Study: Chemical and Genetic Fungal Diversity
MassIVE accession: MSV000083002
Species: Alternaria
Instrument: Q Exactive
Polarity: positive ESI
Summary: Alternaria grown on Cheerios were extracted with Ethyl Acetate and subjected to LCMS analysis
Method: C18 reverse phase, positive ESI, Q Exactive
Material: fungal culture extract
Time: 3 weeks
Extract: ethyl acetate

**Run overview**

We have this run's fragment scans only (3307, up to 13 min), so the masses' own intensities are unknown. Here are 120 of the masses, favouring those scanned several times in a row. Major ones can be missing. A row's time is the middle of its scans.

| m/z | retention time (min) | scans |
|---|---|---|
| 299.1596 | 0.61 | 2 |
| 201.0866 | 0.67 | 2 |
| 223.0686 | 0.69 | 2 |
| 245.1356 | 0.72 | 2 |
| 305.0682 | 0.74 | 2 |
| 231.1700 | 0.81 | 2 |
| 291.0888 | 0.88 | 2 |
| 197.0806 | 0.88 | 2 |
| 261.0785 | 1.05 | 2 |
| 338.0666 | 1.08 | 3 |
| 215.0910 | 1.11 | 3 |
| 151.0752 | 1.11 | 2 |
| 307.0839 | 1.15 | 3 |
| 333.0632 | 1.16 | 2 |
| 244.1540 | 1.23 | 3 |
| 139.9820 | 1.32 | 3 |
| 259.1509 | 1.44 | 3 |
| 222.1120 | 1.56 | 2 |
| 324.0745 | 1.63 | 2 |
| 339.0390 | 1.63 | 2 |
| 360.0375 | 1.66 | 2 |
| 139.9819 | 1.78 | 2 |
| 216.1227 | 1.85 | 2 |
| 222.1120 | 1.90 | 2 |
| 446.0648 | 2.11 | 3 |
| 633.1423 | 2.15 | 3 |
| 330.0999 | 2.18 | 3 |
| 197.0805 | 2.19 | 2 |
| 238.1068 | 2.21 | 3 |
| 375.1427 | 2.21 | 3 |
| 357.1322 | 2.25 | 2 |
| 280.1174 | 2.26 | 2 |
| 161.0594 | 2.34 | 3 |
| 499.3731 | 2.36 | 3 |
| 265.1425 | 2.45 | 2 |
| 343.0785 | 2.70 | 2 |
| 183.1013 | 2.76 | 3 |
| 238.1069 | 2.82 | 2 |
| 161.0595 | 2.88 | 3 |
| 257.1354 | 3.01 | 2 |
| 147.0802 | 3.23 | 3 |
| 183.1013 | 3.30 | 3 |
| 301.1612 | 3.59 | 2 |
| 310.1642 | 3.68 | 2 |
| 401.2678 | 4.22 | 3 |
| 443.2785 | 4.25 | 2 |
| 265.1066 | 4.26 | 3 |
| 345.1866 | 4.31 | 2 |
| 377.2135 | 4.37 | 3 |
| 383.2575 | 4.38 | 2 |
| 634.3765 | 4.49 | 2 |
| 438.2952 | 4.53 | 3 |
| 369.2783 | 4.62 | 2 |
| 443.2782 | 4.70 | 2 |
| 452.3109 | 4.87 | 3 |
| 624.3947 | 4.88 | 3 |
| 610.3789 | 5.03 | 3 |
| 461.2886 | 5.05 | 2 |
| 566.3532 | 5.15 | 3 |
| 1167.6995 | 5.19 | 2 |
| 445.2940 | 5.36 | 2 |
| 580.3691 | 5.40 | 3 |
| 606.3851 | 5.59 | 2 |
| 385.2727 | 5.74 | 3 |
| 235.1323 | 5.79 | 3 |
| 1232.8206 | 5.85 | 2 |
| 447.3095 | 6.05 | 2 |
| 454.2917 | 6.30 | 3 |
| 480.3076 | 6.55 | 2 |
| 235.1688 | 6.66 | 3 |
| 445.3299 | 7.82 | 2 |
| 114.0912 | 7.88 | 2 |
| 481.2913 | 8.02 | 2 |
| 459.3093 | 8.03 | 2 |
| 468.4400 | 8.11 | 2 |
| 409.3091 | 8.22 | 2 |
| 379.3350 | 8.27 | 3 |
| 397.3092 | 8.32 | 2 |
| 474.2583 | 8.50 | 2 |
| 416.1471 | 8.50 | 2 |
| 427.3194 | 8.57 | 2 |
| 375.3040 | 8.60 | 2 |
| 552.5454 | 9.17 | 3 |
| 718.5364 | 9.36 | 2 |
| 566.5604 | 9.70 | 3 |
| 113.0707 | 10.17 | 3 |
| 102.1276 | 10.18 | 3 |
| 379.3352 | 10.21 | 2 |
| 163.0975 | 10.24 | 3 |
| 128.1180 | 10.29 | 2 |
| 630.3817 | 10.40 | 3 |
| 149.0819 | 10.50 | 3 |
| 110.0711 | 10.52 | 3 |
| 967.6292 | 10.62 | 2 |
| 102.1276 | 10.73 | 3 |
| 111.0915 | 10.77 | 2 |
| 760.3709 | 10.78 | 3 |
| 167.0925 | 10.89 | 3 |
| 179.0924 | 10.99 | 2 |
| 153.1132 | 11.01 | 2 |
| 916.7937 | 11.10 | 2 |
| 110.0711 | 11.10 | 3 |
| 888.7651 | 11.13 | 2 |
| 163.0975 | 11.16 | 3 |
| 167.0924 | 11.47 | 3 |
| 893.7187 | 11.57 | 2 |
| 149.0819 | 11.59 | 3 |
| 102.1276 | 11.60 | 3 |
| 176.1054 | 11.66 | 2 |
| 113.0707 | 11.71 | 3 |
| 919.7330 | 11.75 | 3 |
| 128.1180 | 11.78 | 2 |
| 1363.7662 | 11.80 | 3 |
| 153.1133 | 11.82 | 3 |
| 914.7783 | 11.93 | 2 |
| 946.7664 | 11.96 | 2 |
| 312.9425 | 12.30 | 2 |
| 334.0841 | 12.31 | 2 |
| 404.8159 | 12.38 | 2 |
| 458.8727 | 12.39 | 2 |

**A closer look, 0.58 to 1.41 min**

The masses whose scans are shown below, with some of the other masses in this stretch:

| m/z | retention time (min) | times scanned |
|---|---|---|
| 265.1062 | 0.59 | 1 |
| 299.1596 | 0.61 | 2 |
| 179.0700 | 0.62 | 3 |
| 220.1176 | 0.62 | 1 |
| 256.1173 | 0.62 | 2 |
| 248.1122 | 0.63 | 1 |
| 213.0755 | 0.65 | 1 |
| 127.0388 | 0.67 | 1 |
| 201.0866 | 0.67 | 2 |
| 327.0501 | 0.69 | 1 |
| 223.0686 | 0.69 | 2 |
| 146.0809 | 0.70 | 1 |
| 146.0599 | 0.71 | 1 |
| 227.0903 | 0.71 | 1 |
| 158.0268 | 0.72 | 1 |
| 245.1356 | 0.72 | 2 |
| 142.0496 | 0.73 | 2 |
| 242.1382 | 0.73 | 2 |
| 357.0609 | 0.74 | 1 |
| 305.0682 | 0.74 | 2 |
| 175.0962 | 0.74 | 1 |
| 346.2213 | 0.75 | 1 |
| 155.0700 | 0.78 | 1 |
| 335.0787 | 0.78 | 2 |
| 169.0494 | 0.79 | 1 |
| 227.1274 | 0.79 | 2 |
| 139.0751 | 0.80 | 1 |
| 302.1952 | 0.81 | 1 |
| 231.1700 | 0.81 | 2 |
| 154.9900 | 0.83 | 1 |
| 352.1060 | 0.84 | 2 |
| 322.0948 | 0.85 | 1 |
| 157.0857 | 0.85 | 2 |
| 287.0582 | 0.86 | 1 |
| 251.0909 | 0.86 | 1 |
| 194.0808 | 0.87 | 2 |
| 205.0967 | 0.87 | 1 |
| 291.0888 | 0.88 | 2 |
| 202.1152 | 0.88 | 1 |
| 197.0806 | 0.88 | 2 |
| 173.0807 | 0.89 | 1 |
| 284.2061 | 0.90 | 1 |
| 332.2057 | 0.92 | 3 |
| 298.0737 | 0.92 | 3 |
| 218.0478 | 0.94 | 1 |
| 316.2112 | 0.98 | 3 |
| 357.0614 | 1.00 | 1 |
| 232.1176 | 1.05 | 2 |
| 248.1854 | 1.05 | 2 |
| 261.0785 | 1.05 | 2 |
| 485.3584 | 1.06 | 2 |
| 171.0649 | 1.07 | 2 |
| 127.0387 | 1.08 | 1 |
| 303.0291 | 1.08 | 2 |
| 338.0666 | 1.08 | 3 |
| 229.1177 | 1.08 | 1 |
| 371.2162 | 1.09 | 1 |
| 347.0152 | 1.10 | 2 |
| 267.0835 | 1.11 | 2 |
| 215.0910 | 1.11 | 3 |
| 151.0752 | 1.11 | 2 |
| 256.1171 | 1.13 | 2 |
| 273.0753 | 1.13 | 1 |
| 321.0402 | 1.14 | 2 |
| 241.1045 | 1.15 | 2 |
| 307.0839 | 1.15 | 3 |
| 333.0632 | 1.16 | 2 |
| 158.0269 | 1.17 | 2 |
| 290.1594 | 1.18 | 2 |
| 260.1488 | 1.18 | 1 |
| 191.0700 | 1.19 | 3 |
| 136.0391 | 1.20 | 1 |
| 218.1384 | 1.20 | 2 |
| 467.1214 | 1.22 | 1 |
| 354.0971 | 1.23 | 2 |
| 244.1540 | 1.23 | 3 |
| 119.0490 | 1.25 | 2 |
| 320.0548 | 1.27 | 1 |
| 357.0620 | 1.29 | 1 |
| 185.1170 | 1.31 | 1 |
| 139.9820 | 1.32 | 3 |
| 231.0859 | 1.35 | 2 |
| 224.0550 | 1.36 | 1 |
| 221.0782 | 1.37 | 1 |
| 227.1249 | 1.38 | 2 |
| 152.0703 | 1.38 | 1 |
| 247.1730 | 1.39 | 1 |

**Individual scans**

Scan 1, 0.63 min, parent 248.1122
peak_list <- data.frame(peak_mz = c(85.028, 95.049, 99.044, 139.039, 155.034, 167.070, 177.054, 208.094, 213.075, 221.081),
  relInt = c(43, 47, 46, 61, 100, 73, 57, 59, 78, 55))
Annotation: C10H18NO6+; most likely C10H14O6 as [M+NH4]+. No structure assigned. (p = 0.95).
Fragment ions: 85.028 C4H5O2+ | 95.049 C6H7O+ | 99.044 C5H7O2+ | 139.039 C7H7O3+ | 155.034 C7H7O4+ | 167.070 C9H11O3+ | 177.054 C10H9O3+ | 213.075 C10H13O5+ (H2O + NH3 lost)

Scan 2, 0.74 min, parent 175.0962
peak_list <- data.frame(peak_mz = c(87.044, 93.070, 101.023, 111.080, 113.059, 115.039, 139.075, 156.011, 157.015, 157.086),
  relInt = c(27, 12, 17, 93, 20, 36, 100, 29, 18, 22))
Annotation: C8H15O4+; most likely C8H14O4 as [M+H]+. No structure assigned. (p = 0.97).
Fragment ions: 87.044 C4H7O2+ (C4H8O2 lost) | 93.070 C7H9+ | 101.023 C4H5O3+ (C4H10O lost) | 111.080 C7H11O+ (CH2O2 + H2O lost) | 113.059 C6H9O2+ (C2H6O2 lost) | 115.039 C5H7O3+ (C3H8O lost) | 139.075 C8H11O2+ (2 H2O lost) | 157.086 C8H13O3+ (H2O lost)

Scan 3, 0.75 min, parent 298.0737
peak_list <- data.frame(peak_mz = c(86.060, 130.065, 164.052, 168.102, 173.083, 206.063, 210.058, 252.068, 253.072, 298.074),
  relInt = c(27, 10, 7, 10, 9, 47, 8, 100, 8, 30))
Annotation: C13H16NO5S+; most likely C13H15NO5S as [M+H]+. No structure assigned. (p = 0.88).
Fragment ions: 86.060 C4H8NO+ | 130.065 C9H8N+ | 164.052 C9H10NS+ | 168.102 C9H14NO2+ | 206.063 C11H12NOS+ (C2H4O4 lost) | 210.058 C10H12NO2S+ (C3H4O3 lost) | 252.068 C12H14NO3S+ (CH2O2 lost) | 298.074 C13H16NO5S+ (precursor)

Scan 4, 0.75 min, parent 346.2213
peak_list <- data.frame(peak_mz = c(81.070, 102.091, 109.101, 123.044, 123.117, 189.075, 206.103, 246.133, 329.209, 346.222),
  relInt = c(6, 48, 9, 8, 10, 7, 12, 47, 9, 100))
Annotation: C17H32NO6+; most likely C17H31NO6 as [M+H]+. No structure assigned. (p = 0.96).
Fragment ions: 81.070 C6H9+ | 102.091 C5H12NO+ | 109.101 C8H13+ | 123.044 C7H7O2+ | 123.117 C9H15+ | 189.075 C8H13O5+ | 206.103 C8H16NO5+ | 246.133 C11H20NO5+ | 346.222 C17H32NO6+ (precursor)
Chance of each structure for C17H31NO6 [M+H]+: CC1(C)CC(O)CC(C)(C)N1CCOC(=O)CCC(=O)OCCO (in silico), p=0.16 | COC(=O)CC(OCCN1C(C)(C)CC(O)CC1(C)C)C(=O)OC, p=0.03 | not listed, p=0.81

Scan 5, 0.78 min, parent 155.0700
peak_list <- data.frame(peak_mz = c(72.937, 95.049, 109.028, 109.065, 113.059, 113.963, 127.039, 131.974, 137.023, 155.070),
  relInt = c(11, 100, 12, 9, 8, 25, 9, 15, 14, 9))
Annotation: The ion is C8H11O3+. (p = 0.99).
Fragment ions: 95.049 C6H7O+ (C2H4O2 lost) | 109.028 C6H5O2+ (C2H6O lost) | 109.065 C7H9O+ (CH2O2 lost) | 113.059 C6H9O2+ (C2H2O lost) | 127.039 C6H7O3+ (C2H4 lost) | 155.070 C8H11O3+ (precursor)

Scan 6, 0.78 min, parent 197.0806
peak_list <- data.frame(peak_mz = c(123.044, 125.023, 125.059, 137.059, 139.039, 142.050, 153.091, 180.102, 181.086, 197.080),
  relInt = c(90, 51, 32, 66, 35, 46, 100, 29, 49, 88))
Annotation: The ion is C10H13O4+. (p = 1.00).
Fragment ions: 123.044 C7H7O2+ (C3H6O2 lost) | 125.023 C6H5O3+ (C4H8O lost) | 125.059 C7H9O2+ (C3H4O2 lost) | 137.059 C8H9O2+ (C2H4O2 lost) | 139.039 C7H7O3+ (C3H6O lost) | 153.091 C9H13O2+ (CO2 lost) | 197.080 C10H13O4+ (precursor)

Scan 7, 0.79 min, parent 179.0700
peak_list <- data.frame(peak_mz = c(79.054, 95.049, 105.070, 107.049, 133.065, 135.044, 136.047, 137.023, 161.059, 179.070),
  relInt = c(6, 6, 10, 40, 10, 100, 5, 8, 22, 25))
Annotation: The ion is C10H11O3+. (p = 1.00).
Fragment ions: 79.054 C6H7+ | 95.049 C6H7O+ (C4H4O2 lost) | 105.070 C8H9+ (C2H2O3 lost) | 107.049 C7H7O+ (C3H4O2 lost) | 133.065 C9H9O+ (CH2O2 lost) | 135.044 C8H7O2+ (C2H4O lost) | 137.023 C7H5O3+ (C3H6 lost) | 161.059 C10H9O2+ (H2O lost) | 179.070 C10H11O3+ (precursor)

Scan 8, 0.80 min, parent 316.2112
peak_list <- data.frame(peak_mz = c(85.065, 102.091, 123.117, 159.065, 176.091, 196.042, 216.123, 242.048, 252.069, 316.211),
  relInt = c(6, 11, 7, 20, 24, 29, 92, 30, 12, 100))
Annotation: C16H30NO5+; most likely C16H29NO5 as [M+H]+. No structure assigned. (p = 0.91).
Fragment ions: 85.065 C5H9O+ | 102.091 C5H12NO+ | 123.117 C9H15+ | 159.065 C7H11O4+ | 176.091 C7H14NO4+ | 216.123 C10H18NO4+ | 316.211 C16H30NO5+ (precursor)
Chance of each structure for C16H29NO5 [M+H]+: COC(=O)CCC(=O)OCCN1C(C)(C)CC(O)CC1(C)C, p=0.43 | C=C(CC(=O)OC)OOCCN1C(C)(C)CC(O)CC1(C)C, p=0.16 | not listed, p=0.41

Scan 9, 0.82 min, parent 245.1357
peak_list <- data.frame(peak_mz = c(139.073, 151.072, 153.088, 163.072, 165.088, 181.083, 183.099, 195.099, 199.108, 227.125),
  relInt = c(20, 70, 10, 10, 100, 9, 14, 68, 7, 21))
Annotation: Ion formula probably C8H17N6O3+. (p = 0.70).
Fragment ions: 163.072 C6H7N6+ | 165.088 C6H9N6+ | 181.083 C6H9N6O+ | 183.099 C6H11N6O+ (C2H6O2 lost) | 195.099 C7H11N6O+ | 227.125 C8H15N6O2+ (H2O lost)

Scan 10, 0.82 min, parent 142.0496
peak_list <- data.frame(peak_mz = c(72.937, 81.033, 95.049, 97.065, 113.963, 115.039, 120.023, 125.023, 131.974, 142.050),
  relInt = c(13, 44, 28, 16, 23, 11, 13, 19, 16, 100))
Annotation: The ion is C6H8NO3+. This scan alone may not settle the call.

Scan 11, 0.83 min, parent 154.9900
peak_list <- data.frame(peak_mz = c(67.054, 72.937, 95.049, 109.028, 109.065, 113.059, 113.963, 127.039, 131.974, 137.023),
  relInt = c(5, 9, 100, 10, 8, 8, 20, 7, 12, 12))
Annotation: Reads as iron adduct ion (FeC4H7N2O+). This scan alone may not settle the call. (p = 0.92)

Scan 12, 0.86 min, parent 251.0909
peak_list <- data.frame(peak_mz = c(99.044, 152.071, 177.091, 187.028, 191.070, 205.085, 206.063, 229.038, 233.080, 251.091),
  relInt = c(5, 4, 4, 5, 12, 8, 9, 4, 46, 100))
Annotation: Ion formula probably C13H15O5+. (p = 0.80).
Fragment ions: 99.044 C5H7O2+ | 177.091 C11H13O2+ (C2H2O3 lost) | 191.070 C11H11O3+ (C2H4O2 lost) | 205.085 C12H13O3+ (CH2O2 lost) | 233.080 C13H13O4+ (H2O lost) | 251.091 C13H15O5+ (precursor)

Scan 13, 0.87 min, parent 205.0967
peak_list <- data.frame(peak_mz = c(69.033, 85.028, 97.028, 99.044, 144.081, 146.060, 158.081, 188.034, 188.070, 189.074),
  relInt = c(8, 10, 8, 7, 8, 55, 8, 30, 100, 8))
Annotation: C11H12N2O2, [M+H]+: Tryptophan or an isomer (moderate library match). NC(Cc1c[nH]c2ccccc12)C(=O)O The isomer O=C(O)CNCc1c[nH]c2ccccc12 fits about as well.
Fragment ions: 144.081 C10H10N+ (CH3NO2 lost) | 146.060 C9H8NO+ (C2H5NO lost) | 188.070 C11H10NO2+ (NH3 lost)

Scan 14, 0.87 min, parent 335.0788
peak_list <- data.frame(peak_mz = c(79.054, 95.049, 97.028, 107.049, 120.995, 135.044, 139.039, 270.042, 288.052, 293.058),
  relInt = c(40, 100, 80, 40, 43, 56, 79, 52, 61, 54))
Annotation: Fragments with one fitting formula: 139.039 C7H7O3+, 107.049 C7H7O+, 97.028 C5H5O2+, 95.049 C6H7O+, 79.054 C6H7+. Candidate ion formulas, none certain: C13H19O8S+, score 0.24; C16H16ClN2O4+, score 0.09. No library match.

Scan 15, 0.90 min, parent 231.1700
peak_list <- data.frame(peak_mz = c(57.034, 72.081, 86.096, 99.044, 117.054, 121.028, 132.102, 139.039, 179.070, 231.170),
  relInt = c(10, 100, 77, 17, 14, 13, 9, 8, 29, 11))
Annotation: [M+H]+ of C11H22N2O3; a weak lead is H-Ile-Val-OH, CCC(C)C(N)C(=O)NC(C(=O)O)C(C)C or something close to it. (p = 0.66). Likely class: Carboxylic acids and derivatives.
Fragment ions: 57.034 C3H5O+ | 72.081 C4H10N+ | 86.096 C5H12N+ | 99.044 C5H7O2+ | 117.054 C5H9O3+ | 121.028 C7H5O2+ | 132.102 C6H14NO2+ (C5H9NO lost) | 231.170 C11H23N2O3+ (precursor)

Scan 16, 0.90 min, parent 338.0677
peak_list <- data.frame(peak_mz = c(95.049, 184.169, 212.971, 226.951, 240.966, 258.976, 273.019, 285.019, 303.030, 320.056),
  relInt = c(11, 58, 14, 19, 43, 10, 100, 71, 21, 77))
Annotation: Reads as metal adduct ion. (p = 0.53)

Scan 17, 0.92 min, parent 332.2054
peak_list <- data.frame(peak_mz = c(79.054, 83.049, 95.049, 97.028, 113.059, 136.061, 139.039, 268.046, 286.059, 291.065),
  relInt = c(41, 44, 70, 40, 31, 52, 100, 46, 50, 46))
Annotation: Ion formula probably C16H30NO6+. This scan alone may not settle the call. (p = 0.70).
Fragment ions: 79.054 C6H7+ | 83.049 C5H7O+ | 95.049 C6H7O+ | 97.028 C5H5O2+ | 113.059 C6H9O2+ | 139.039 C7H7O3+

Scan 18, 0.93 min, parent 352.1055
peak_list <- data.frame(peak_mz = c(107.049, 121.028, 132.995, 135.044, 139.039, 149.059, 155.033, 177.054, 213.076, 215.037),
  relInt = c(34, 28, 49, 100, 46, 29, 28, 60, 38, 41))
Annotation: Reads as calcium adduct ion (CaC15H22NO6+). (p = 0.51)

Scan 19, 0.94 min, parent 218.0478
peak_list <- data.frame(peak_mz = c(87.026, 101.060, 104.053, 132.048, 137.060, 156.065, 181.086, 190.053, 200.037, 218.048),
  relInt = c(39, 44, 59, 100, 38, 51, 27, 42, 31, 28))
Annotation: Ion formula probably C8H12NO4S+. (p = 0.78).
Fragment ions: 87.026 C4H7S+ | 101.060 C5H9O2+ | 104.053 C4H10NS+ | 132.048 C5H10NOS+ (C3H2O3 lost) | 137.060 C8H9O2+ (H3NO2S lost) | 156.065 C7H10NO3+ (CH2OS lost) | 190.053 C7H12NO3S+ (CO lost) | 200.037 C8H10NO3S+ (H2O lost) | 218.048 C8H12NO4S+ (precursor)

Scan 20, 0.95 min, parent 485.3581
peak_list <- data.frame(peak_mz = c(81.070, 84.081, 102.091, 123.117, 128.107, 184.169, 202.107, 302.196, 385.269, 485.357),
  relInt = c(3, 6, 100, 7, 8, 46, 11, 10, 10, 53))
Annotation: C26H49N2O6+; most likely C26H48N2O6 as [M+H]+. No structure assigned. (p = 0.98). Likely class: Piperidines.
Fragment ions: 84.081 C5H10N+ | 102.091 C5H12NO+ | 123.117 C9H15+ | 128.107 C7H14NO+ | 184.169 C11H22NO+ | 202.107 C9H16NO4+ | 302.196 C15H28NO5+ | 385.269 C20H37N2O5+ | 485.357 C26H49N2O6+ (precursor)
Chance of each structure for C26H48N2O6 [M+H]+: CC1(C)CC(OC(=O)CCC(=O)OC2CC(C)(C)N(CCO)C(C)(C)C2)CC(C)(C)N1CCO, p=0.49 | CCON1C(C)(C)CC(OC(=O)CCC(=O)OC2CC(C)(C)N(OCC)C(C)(C)C2)CC1(C)C, p=0.05 | not listed, p=0.46

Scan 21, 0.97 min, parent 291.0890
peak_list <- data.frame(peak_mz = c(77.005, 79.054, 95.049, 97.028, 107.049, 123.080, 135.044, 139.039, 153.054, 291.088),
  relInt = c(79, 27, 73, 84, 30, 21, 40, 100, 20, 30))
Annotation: C12H19O6S+; most likely C12H18O6S as [M+H]+. No structure assigned. (p = 0.76).
Fragment ions: 77.005 C2H5OS+ | 79.054 C6H7+ | 95.049 C6H7O+ | 97.028 C5H5O2+ | 107.049 C7H7O+ | 123.080 C8H11O+ | 135.044 C8H7O2+ | 139.039 C7H7O3+ | 153.054 C8H9O3+ | 291.088 C12H19O6S+ (precursor)

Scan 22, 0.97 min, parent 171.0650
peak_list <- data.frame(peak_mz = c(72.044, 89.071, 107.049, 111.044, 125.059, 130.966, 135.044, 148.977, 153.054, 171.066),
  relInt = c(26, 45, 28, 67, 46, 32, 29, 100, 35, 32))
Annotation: C8H11O4+; most likely C8H10O4 as [M+H]+. No structure assigned. (p = 0.82).
Fragment ions: 107.049 C7H7O+ (CH2O2 + H2O lost) | 111.044 C6H7O2+ (C2H4O2 lost) | 125.059 C7H9O2+ (CH2O2 lost) | 135.044 C8H7O2+ (2 H2O lost) | 153.054 C8H9O3+ (H2O lost) | 171.066 C8H11O4+ (precursor)

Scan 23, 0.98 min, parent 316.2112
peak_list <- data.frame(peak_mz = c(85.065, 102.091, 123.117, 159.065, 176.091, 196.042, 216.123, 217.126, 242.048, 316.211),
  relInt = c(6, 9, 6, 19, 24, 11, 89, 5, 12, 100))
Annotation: [M+H]+ of C16H29NO5; best candidate, uncertain: COC(=O)CCC(=O)OCCN1C(C)(C)CC(O)CC1(C)C. (p = 0.64).
Fragment ions: 85.065 C5H9O+ | 102.091 C5H12NO+ | 123.117 C9H15+ | 159.065 C7H11O4+ | 176.091 C7H14NO4+ | 216.123 C10H18NO4+ | 316.211 C16H30NO5+ (precursor)
Chance of each structure for C16H29NO5 [M+H]+: COC(=O)CCC(=O)OCCN1C(C)(C)CC(O)CC1(C)C, p=0.64 | C=C(CC(=O)OC)OOCCN1C(C)(C)CC(O)CC1(C)C, p=0.06 | COC(=O)CCC(=O)OCCN1C(C)(C)CCC(O)C1(C)C, p=0.03 | not listed, p=0.27

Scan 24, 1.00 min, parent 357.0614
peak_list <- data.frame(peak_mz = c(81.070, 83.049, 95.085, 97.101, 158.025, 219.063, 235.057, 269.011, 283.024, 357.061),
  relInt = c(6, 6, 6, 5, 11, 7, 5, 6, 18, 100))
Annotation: Fragments with one fitting formula: 97.101 C7H13+, 95.085 C7H11+, 83.049 C5H7O+, 81.070 C6H9+. No confident formula. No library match.

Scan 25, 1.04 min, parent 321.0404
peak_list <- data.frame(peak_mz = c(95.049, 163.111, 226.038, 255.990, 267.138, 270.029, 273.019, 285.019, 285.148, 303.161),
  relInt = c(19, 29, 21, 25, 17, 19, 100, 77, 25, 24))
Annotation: [M+H]+ of C12H14Cl2N2O4; a weak lead is NC(=O)c1ccc(C(O)C(CO)NC(=O)C(Cl)Cl)cc1 or something close to it. (p = 0.50).
Fragment ions: 95.049 C6H7O+ | 163.111 C11H15O+ | 226.038 C11H11ClO3+• | 273.019 C11H11Cl2N2O2+ (CH4O2 lost) | 285.019 C12H11Cl2N2O2+ (2 H2O lost)
Chance of each structure for C12H14Cl2N2O4 [M+H]+: NC(=O)c1ccc(C(O)C(CO)NC(=O)C(Cl)Cl)cc1, p=0.41 | not listed, p=0.59

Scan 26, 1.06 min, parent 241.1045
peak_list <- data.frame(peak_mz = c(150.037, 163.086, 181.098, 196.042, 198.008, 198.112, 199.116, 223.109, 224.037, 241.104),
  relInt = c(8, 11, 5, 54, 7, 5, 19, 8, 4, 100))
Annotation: Ion formula probably C10H18NaO5+. This scan alone may not settle the call.

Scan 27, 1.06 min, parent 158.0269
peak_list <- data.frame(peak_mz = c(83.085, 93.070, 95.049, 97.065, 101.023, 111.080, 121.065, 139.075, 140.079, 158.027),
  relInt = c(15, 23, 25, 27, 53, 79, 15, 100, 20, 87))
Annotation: Ion formula probably C6H8NO2S+. The call may need more than this one scan. Some main peaks are unassigned, so the spectrum may be mixed.

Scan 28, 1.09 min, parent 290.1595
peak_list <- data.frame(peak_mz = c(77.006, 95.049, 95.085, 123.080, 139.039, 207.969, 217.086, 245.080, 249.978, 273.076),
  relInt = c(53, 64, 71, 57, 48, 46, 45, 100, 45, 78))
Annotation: C13H24NO6+; most likely C13H20O6 as [M+NH4]+. No structure assigned. This scan alone may not settle the call. (p = 0.86).
Fragment ions: 95.049 C6H7O+ | 95.085 C7H11+ | 123.080 C8H11O+ | 139.039 C7H7O3+

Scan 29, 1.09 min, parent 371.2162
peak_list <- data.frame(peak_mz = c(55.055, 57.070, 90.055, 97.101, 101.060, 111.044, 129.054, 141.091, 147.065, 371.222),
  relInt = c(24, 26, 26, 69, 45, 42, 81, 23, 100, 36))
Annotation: Fragments with one fitting formula: 147.065 C6H11O4+, 141.091 C8H13O2+, 129.054 C6H9O3+, 111.044 C6H7O2+, 101.060 C5H9O2+, 97.101 C7H13+, 90.055 C3H8NO2+, 57.070 C4H9+, 55.055 C4H7+. Candidate ion formulas, none certain: C18H31N2O6+, score 0.29. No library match.

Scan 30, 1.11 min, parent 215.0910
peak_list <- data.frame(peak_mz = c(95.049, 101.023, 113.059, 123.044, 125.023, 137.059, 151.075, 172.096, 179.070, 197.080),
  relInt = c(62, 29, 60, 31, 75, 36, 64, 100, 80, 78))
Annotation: Precursor loses H2O to 197.080, 2 H2O to 179.070, CH2O2 + H2O to 151.075. Fragments with one fitting formula: 137.059 C8H9O2+, 125.023 C6H5O3+, 123.044 C7H7O2+, 113.059 C6H9O2+, 101.023 C4H5O3+, 95.049 C6H7O+. No confident formula. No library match.

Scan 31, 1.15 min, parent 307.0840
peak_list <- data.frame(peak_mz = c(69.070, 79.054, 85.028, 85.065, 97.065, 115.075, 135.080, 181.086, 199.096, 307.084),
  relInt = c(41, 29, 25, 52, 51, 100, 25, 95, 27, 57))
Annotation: Ion formula probably C12H19O7S+. This ion alone may not settle the call. (p = 0.85).
Fragment ions: 69.070 C5H9+ | 79.054 C6H7+ | 85.028 C4H5O2+ | 85.065 C5H9O+ | 97.065 C6H9O+ | 115.075 C6H11O2+ | 135.080 C9H11O+ | 181.086 C10H13O3+ | 199.096 C10H15O4+ | 307.084 C12H19O7S+ (precursor)

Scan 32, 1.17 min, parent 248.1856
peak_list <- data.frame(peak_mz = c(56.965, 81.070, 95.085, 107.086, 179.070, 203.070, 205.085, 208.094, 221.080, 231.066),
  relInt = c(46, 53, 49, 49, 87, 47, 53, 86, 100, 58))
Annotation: Ion formula probably C12H26NO4+. This scan alone may not settle the call.

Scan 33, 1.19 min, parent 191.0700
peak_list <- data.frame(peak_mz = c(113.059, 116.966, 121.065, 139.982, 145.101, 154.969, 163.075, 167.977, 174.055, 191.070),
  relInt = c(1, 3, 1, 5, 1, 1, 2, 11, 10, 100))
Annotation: Ion formula probably C11H11O3+. This scan alone may not settle the call.

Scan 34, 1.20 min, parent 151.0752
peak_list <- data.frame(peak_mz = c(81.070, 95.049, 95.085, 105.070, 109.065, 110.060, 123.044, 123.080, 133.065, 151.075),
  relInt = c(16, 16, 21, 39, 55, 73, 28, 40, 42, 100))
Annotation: The ion is C9H11O2+. (p = 0.94).
Fragment ions: 81.070 C6H9+ (C3H2O2 lost) | 95.049 C6H7O+ (C3H4O lost) | 95.085 C7H11+ (C2O2 lost) | 105.070 C8H9+ (CH2O2 lost) | 109.065 C7H9O+ (C2H2O lost) | 123.044 C7H7O2+ (C2H4 lost) | 123.080 C8H11O+ (CO lost) | 133.065 C9H9O+ (H2O lost) | 151.075 C9H11O2+ (precursor)

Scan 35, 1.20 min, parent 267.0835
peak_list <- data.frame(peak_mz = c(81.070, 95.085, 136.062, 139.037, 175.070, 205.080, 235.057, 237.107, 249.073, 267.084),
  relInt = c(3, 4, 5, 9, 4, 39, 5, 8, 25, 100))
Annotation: C11H16NaO6+; most likely C11H16O6 as [M+Na]+. No structure assigned.

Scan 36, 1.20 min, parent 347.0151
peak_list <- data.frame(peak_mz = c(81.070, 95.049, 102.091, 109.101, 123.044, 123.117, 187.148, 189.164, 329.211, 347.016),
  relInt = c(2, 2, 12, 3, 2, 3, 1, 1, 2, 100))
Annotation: Fragments with one fitting formula: 123.117 C9H15+, 123.044 C7H7O2+, 109.101 C8H13+, 102.091 C5H12NO+, 95.049 C6H7O+, 81.070 C6H9+. Candidate ion formulas, none certain: C13H17BrClN2O2+, score 0.09. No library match.

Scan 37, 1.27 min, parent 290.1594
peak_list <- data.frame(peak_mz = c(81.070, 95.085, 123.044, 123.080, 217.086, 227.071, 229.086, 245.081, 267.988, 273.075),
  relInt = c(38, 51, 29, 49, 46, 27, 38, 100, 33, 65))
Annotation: The ion is C13H24NO6+. This scan alone may not settle the call. Some main peaks are unassigned, so the spectrum may be mixed.

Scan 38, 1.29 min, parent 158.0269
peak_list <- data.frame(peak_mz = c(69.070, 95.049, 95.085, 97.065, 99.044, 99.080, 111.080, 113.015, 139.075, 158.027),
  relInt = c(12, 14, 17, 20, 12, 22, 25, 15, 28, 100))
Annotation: Ion formula probably C6H8NO2S+. The call may need more than this one scan. Some main peaks are unassigned, so the spectrum may be mixed.

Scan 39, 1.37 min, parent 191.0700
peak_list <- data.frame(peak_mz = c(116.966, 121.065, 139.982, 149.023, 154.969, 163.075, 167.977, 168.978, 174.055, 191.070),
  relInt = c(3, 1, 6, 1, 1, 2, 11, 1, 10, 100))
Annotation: Ion formula probably C11H11O3+. This scan alone may not settle the call.

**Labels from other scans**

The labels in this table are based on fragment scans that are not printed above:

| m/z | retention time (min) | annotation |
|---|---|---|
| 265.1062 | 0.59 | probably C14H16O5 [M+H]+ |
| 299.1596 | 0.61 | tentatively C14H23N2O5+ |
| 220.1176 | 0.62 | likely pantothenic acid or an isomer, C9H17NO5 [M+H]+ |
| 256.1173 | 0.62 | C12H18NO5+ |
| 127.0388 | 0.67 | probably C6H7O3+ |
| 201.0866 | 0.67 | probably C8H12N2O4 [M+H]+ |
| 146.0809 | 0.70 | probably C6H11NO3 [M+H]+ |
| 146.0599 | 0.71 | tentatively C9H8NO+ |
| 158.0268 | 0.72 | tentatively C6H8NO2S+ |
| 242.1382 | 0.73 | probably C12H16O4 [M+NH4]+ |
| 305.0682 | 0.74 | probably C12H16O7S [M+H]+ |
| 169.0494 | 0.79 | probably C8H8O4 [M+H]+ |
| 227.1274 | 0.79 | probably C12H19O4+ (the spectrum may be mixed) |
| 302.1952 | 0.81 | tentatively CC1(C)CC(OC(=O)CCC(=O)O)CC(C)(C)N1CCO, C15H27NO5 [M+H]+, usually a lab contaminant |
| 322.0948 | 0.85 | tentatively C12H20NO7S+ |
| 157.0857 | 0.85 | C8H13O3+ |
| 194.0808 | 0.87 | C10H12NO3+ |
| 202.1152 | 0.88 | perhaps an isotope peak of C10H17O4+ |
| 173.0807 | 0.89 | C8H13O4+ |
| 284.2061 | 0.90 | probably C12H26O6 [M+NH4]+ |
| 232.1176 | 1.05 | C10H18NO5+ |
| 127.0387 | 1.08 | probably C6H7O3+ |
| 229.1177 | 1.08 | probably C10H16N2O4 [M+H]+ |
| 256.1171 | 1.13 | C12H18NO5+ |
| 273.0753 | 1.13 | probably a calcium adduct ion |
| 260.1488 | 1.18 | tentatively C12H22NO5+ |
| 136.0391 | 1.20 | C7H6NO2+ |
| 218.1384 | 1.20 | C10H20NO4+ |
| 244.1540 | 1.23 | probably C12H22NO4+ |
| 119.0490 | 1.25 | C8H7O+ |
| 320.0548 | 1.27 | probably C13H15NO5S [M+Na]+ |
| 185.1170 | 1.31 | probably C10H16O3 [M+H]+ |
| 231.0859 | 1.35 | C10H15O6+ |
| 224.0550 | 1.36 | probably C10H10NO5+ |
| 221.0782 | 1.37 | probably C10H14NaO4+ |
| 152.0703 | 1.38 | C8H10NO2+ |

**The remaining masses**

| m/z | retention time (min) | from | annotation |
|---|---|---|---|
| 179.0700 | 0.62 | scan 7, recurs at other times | C10H11O3+ (perhaps background, or a peak's tail) |
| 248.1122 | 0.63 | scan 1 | probably C10H14O6 [M+NH4]+ |
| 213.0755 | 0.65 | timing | probably [M+H-H2O]+ of the molecule that gives 248.1122 (C10H14O6) |
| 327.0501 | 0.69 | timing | probably [M+Na]+ of the molecule that gives 305.0682 (C12H16O7S) |
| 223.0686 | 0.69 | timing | probably [M+Na]+ of the molecule that gives 201.0866 (C8H12N2O4) |
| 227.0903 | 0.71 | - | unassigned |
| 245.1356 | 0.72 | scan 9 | tentatively C8H17N6O3+ |
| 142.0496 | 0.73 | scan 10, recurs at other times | probably C6H8NO3+ (perhaps background, or a peak's tail) |
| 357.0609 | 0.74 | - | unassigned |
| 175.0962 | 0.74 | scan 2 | probably C8H14O4 [M+H]+ |
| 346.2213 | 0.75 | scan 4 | probably C17H31NO6 [M+H]+ |
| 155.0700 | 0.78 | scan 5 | C8H11O3+ |
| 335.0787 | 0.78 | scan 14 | unassigned |
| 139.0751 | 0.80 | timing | probably [M+H-2H2O]+ of the molecule that gives 175.0962 (C8H14O4) |
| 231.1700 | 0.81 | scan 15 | tentatively H-Ile-Val-OH or an isomer, C11H22N2O3 [M+H]+ |
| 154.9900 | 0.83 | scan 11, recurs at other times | probably an iron adduct ion (perhaps background, or a peak's tail) |
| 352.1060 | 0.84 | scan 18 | probably a calcium adduct ion |
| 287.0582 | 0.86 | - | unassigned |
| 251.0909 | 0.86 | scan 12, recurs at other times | tentatively C13H15O5+ (perhaps background, or a peak's tail) |
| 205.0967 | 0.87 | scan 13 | tentatively Tryptophan or an isomer, C11H12N2O2 [M+H]+ |
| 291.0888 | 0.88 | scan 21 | probably C12H18O6S [M+H]+ |
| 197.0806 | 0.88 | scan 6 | C10H13O4+ |
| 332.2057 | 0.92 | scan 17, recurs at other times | tentatively C16H30NO6+ (perhaps background, or a peak's tail) |
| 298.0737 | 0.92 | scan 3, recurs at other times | probably C13H15NO5S [M+H]+ (perhaps background, or a peak's tail) |
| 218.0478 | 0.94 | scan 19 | tentatively C8H12NO4S+ |
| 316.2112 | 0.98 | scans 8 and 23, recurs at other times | tentatively COC(=O)CCC(=O)OCCN1C(C)(C)CC(O)CC1(C)C, C16H29NO5 [M+H]+, usually a lab contaminant (perhaps background, or a peak's tail) |
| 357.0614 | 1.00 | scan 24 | unassigned |
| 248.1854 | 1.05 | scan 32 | tentatively C12H26NO4+ |
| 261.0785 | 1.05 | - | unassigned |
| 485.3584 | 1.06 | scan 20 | probably C26H48N2O6 [M+H]+ |
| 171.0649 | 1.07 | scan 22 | probably C8H10O4 [M+H]+ |
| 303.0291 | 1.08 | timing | probably [M+H-H2O]+ of the molecule that gives 321.0402 (tentatively NC(=O)c1ccc(C(O)C(CO)NC(=O)C(Cl)Cl)cc1 or an isomer) |
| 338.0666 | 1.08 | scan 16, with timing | probably [M+NH4]+ of the molecule that gives 321.0402 (tentatively NC(=O)c1ccc(C(O)C(CO)NC(=O)C(Cl)Cl)cc1 or an isomer) |
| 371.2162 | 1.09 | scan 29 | unassigned |
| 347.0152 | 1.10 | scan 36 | unassigned |
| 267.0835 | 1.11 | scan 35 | probably C11H16O6 [M+Na]+ |
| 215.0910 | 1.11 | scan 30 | unassigned |
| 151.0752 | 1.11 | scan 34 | C9H11O2+ |
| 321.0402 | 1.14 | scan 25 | tentatively NC(=O)c1ccc(C(O)C(CO)NC(=O)C(Cl)Cl)cc1 or an isomer, C12H14Cl2N2O4 [M+H]+ |
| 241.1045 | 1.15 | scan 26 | tentatively C10H18NaO5+ |
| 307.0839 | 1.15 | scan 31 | tentatively C12H19O7S+ |
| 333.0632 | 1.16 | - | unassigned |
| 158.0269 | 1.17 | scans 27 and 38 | tentatively C6H8NO2S+ (the spectrum may be mixed) |
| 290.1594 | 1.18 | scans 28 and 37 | probably C13H20O6 [M+NH4]+ |
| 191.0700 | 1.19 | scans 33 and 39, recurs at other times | tentatively C11H11O3+ (perhaps background, or a peak's tail) |
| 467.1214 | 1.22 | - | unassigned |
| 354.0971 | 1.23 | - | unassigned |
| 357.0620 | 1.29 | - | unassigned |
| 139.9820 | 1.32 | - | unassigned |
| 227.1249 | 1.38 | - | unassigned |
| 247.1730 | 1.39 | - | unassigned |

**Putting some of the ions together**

- At 0.63 min, 2 masses probably come from one molecule, C10H14O6: 248.1122 [M+NH4]+ and 213.0755 [M+H-H2O]+.
- At 0.67 min, 2 masses probably come from one molecule, C8H12N2O4: 201.0866 [M+H]+ and 223.0686 [M+Na]+.
- At 0.74 min, 2 masses probably come from one molecule, C12H16O7S: 305.0682 [M+H]+ and 327.0501 [M+Na]+.
- At 0.74 min, 2 masses probably come from one molecule, C8H14O4: 175.0962 [M+H]+ and 139.0751 [M+H-2H2O]+.
- At 1.14 min, 3 masses probably come from one molecule, tentatively NC(=O)c1ccc(C(O)C(CO)NC(=O)C(Cl)Cl)cc1 or an isomer (C12H14Cl2N2O4): 321.0402 [M+H]+, 338.0666 [M+NH4]+ and 303.0291 [M+H-H2O]+.